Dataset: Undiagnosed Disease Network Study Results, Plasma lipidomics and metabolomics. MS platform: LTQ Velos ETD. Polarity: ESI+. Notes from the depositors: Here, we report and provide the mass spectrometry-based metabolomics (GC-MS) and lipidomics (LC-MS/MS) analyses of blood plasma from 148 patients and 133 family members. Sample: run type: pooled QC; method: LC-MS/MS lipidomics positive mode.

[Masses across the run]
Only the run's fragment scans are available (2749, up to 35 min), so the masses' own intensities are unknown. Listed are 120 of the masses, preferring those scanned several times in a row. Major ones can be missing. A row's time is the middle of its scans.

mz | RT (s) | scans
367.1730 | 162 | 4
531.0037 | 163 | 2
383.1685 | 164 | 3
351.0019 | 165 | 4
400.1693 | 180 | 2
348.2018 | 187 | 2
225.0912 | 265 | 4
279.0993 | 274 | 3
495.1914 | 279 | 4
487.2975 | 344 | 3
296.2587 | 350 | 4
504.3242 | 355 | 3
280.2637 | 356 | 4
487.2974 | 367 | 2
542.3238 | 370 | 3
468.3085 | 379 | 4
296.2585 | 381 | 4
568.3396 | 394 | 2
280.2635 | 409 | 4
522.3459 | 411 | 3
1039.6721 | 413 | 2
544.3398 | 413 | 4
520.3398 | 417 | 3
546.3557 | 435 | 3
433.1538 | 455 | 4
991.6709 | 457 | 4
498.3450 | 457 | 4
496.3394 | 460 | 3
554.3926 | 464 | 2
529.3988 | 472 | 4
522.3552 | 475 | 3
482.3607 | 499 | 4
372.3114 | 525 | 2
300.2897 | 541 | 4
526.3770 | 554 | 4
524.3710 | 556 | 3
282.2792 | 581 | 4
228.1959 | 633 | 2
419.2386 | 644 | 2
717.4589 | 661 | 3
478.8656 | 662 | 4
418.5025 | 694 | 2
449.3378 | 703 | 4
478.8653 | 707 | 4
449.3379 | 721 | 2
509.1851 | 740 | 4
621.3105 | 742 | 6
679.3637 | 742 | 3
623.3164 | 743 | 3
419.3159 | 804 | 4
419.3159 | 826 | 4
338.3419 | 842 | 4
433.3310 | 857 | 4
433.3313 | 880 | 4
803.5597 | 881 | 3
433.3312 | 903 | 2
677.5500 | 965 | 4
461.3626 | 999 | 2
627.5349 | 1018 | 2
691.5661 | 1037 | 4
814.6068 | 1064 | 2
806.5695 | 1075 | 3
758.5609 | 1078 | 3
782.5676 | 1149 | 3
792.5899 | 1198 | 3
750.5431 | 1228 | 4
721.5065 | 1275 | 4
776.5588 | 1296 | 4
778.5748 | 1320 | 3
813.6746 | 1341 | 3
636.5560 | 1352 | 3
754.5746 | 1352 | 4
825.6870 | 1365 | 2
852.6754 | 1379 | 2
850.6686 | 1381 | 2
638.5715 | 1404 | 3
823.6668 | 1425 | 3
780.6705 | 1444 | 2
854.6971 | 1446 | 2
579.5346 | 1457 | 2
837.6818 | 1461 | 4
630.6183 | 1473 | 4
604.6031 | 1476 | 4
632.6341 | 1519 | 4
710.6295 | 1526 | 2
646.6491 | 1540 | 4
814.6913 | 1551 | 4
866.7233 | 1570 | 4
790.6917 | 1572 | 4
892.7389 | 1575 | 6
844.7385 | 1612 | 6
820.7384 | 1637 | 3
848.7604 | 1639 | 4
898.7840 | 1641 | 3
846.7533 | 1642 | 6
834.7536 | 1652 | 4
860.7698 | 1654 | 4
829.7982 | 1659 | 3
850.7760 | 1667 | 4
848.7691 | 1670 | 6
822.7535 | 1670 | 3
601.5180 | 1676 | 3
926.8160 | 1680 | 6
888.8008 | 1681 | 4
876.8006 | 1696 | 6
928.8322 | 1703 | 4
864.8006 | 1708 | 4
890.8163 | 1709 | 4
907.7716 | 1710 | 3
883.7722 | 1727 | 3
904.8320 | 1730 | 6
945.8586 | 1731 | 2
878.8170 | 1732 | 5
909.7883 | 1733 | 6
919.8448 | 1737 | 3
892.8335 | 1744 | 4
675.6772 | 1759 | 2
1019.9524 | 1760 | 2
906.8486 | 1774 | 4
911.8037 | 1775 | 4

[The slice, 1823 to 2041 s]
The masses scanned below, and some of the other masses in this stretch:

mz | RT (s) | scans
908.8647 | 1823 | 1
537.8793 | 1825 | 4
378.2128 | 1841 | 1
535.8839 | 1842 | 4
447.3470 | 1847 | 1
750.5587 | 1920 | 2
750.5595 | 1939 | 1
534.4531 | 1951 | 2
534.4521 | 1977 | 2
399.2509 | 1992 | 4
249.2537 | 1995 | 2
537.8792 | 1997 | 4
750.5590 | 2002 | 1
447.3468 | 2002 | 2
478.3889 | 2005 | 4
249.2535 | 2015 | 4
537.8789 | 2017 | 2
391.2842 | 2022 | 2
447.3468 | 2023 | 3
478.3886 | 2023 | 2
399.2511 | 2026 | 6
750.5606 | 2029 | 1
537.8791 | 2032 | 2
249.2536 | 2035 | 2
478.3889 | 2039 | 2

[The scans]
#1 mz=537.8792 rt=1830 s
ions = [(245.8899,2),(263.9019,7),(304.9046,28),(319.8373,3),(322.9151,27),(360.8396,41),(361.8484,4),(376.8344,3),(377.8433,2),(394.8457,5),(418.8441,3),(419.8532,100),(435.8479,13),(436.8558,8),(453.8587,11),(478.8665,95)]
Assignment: Likely inorganic or metal-containing ion. Estimated probability 0.80.

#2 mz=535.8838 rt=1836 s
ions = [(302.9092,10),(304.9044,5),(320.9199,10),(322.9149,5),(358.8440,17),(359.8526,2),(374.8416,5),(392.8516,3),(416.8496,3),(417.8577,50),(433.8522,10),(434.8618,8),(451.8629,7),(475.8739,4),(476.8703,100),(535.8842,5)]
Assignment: Likely inorganic or metal-containing ion. Estimated probability 0.80.

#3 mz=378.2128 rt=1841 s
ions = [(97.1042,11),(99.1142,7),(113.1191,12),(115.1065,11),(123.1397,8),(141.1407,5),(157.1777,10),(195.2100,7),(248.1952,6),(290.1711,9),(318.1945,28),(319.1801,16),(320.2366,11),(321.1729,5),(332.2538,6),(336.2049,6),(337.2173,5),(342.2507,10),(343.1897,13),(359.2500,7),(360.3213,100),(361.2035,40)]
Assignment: Best ion formula, uncertain: C17H32NO8+. This scan alone may not settle the call.

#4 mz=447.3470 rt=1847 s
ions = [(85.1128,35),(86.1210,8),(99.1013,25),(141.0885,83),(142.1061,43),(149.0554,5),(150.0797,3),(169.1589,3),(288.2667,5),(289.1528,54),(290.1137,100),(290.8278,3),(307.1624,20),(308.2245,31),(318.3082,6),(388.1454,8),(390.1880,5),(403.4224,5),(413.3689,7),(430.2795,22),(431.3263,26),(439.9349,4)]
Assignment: Best ion formula, uncertain: C28H47O4+. Much of the strong signal is not assigned to this ion.

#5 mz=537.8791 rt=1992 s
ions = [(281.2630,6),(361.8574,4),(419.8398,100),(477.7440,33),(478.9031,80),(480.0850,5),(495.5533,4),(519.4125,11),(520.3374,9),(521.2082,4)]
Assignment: Likely inorganic or metal-containing ion. Estimated probability 0.80.

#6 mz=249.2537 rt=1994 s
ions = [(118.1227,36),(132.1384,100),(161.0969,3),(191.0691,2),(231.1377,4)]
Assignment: By mass alone: 132.1384 C7H18NO+, 118.1227 C6H16NO+.

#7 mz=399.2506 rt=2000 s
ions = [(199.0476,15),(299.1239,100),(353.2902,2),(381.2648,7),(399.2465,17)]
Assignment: Composition C18H40O7P+; not identified further. This scan alone may not settle the call.

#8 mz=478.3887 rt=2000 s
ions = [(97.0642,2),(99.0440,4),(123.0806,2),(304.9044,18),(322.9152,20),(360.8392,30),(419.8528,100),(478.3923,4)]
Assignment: Best ion formula, uncertain: C29H52NO4+. This scan alone may not settle the call. Much of the strong signal is not assigned to this ion.

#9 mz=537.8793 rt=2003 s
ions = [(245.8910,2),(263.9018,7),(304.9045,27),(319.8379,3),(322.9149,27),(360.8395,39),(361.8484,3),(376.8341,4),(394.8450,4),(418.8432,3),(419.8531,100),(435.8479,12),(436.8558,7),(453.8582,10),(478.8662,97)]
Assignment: Likely inorganic or metal-containing ion. Estimated probability 0.80.

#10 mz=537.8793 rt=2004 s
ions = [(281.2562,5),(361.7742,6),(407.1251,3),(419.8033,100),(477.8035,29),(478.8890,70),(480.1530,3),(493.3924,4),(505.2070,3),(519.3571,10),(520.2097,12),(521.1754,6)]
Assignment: Likely inorganic or metal-containing ion. Estimated probability 0.80.

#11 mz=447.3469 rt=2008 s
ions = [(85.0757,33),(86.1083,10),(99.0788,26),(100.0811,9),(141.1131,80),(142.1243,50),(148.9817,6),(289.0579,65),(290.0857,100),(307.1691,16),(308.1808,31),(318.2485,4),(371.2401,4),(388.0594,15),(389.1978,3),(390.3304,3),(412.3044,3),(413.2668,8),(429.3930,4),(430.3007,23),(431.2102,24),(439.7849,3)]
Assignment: Best ion formula, uncertain: C28H47O4+. This scan alone may not settle the call. Much of the strong signal is not assigned to this ion.

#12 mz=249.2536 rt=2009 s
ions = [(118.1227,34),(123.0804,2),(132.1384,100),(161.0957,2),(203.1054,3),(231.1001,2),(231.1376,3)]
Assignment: By mass alone: 132.1384 C7H18NO+, 118.1227 C6H16NO+.

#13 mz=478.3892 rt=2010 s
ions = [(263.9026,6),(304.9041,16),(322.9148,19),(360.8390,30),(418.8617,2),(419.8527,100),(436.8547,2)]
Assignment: Best ion formula, uncertain: C29H52NO4+. This scan alone may not settle the call. Much of the strong signal is not assigned to this ion.

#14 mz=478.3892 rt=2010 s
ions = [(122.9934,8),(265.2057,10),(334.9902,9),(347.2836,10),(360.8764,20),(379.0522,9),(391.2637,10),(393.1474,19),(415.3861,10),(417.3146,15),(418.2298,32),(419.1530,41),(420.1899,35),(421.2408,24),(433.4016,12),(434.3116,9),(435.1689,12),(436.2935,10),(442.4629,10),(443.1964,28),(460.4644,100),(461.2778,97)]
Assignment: Best ion formula, uncertain: C29H52NO4+. This scan alone may not settle the call.

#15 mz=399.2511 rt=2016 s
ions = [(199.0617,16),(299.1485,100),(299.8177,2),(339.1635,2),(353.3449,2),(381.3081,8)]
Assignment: Composition C18H40O7P+; not identified further. This scan alone may not settle the call. Much of the strong signal is not assigned to this ion.

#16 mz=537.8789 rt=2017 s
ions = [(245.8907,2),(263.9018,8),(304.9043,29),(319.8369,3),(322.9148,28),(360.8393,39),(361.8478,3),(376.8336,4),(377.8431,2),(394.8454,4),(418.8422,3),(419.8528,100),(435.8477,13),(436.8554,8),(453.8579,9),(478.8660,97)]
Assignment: Likely inorganic or metal-containing ion. Estimated probability 0.80.

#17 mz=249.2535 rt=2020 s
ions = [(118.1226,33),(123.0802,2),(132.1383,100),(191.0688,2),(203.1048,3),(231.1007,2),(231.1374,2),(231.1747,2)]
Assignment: By mass alone: 132.1383 C7H18NO+, 118.1226 C6H16NO+.

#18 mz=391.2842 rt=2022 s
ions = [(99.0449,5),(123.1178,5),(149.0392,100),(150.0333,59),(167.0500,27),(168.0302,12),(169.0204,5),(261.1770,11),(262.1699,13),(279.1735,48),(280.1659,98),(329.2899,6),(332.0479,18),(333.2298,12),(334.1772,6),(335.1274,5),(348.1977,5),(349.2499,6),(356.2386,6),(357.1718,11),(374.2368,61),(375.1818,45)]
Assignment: Best ion formula, uncertain: C24H39O4+.

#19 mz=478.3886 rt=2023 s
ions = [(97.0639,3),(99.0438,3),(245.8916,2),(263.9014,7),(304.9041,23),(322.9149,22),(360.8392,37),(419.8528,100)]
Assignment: Best ion formula, uncertain: C29H52NO4+. This scan alone may not settle the call. Much of the strong signal is not assigned to this ion.

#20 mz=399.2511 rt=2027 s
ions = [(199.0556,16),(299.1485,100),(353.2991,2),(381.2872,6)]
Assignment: Composition C18H40O7P+; not identified further. This scan alone may not settle the call. Much of the strong signal is not assigned to this ion.

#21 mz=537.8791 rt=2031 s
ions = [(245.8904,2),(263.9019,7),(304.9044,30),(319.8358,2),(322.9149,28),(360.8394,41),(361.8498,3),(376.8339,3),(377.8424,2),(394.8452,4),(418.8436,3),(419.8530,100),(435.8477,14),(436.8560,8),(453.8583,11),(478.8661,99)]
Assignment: Likely inorganic or metal-containing ion. Estimated probability 0.80.

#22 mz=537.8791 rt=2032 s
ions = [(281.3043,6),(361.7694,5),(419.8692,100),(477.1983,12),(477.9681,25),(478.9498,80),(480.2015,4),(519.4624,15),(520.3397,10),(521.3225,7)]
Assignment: Likely inorganic or metal-containing ion. This scan alone may not settle the call. Estimated probability 0.78.

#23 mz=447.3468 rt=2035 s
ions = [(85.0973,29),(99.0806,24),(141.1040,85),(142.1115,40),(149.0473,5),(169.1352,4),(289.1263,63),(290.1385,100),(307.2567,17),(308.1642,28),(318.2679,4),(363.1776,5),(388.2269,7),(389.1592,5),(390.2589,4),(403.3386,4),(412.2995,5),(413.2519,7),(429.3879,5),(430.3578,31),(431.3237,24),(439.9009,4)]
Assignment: Best ion formula, uncertain: C28H47O4+. Much of the strong signal is not assigned to this ion.

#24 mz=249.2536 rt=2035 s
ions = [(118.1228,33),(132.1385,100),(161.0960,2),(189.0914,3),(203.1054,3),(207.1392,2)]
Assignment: By mass alone: 132.1385 C7H18NO+, 118.1228 C6H16NO+.

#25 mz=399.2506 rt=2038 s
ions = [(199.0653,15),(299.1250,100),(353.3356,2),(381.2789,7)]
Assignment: Likely Tri(butoxyethyl)phosphate, CCCCOCCOP(=O)(OCCOCCCC)OCCOCCCC (C18H39O7P, [M+H]+). Estimated probability 0.85. Likely class: Organic phosphoric acids and derivatives. This scan alone may not settle the call.
Peaks:
  299.1250: C11H24O7P+
Possible structures for C18H39O7P [M+H]+ (probability):
  Tri(butoxyethyl)phosphate, CCCCOCCOP(=O)(OCCOCCCC)OCCOCCCC, p=0.85
  not listed, p=0.15

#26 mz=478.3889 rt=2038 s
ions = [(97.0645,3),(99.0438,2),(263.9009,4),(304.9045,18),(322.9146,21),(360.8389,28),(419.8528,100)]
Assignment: Best ion formula, uncertain: C29H52NO4+. This scan alone may not settle the call. Much of the strong signal is not assigned to this ion.

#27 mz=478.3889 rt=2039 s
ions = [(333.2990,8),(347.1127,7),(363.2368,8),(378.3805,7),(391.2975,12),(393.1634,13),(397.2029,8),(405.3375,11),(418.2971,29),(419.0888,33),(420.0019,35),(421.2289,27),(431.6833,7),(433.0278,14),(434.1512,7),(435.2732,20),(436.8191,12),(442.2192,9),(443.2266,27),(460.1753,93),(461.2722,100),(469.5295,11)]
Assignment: Best ion formula, uncertain: C29H52NO4+.

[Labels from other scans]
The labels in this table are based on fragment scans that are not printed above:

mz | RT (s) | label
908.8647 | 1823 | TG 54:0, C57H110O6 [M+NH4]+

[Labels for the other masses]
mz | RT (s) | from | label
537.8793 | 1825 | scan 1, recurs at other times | probably an inorganic or metal-containing ion (perhaps background, or a peak's tail)
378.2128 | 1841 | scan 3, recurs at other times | tentatively C17H32NO8+ (perhaps background, or a peak's tail)
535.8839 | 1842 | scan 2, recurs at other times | probably an inorganic or metal-containing ion (perhaps background, or a peak's tail)
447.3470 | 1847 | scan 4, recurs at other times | tentatively C28H47O4+ (the spectrum may be mixed) (perhaps background, or a peak's tail)
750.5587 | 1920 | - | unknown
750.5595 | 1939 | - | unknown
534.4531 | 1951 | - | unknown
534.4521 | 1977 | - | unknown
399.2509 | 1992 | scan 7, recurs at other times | probably C18H40O7P+ (perhaps background, or a peak's tail)
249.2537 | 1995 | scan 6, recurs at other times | unknown (perhaps background, or a peak's tail)
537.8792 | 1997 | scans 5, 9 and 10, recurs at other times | probably an inorganic or metal-containing ion (perhaps background, or a peak's tail)
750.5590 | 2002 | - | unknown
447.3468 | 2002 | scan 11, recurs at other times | tentatively C28H47O4+ (the spectrum may be mixed) (perhaps background, or a peak's tail)
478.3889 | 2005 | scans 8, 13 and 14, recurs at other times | tentatively C29H52NO4+ (the spectrum may be mixed) (perhaps background, or a peak's tail)
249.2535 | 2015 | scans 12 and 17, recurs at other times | unknown (perhaps background, or a peak's tail)
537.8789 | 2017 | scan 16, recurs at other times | probably an inorganic or metal-containing ion (perhaps background, or a peak's tail)
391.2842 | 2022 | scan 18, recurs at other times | tentatively C24H39O4+ (perhaps background, or a peak's tail)
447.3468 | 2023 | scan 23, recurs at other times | tentatively C28H47O4+ (the spectrum may be mixed) (perhaps background, or a peak's tail)
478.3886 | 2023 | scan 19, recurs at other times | tentatively C29H52NO4+ (the spectrum may be mixed) (perhaps background, or a peak's tail)
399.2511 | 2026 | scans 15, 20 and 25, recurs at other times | likely Tri(butoxyethyl)phosphate, C18H39O7P [M+H]+, usually a lab contaminant (perhaps background, or a peak's tail)
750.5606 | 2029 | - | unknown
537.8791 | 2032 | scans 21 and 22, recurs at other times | probably an inorganic or metal-containing ion (perhaps background, or a peak's tail)
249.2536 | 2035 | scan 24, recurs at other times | unknown (perhaps background, or a peak's tail)
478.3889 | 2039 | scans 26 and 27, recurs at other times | tentatively C29H52NO4+ (the spectrum may be mixed) (perhaps background, or a peak's tail)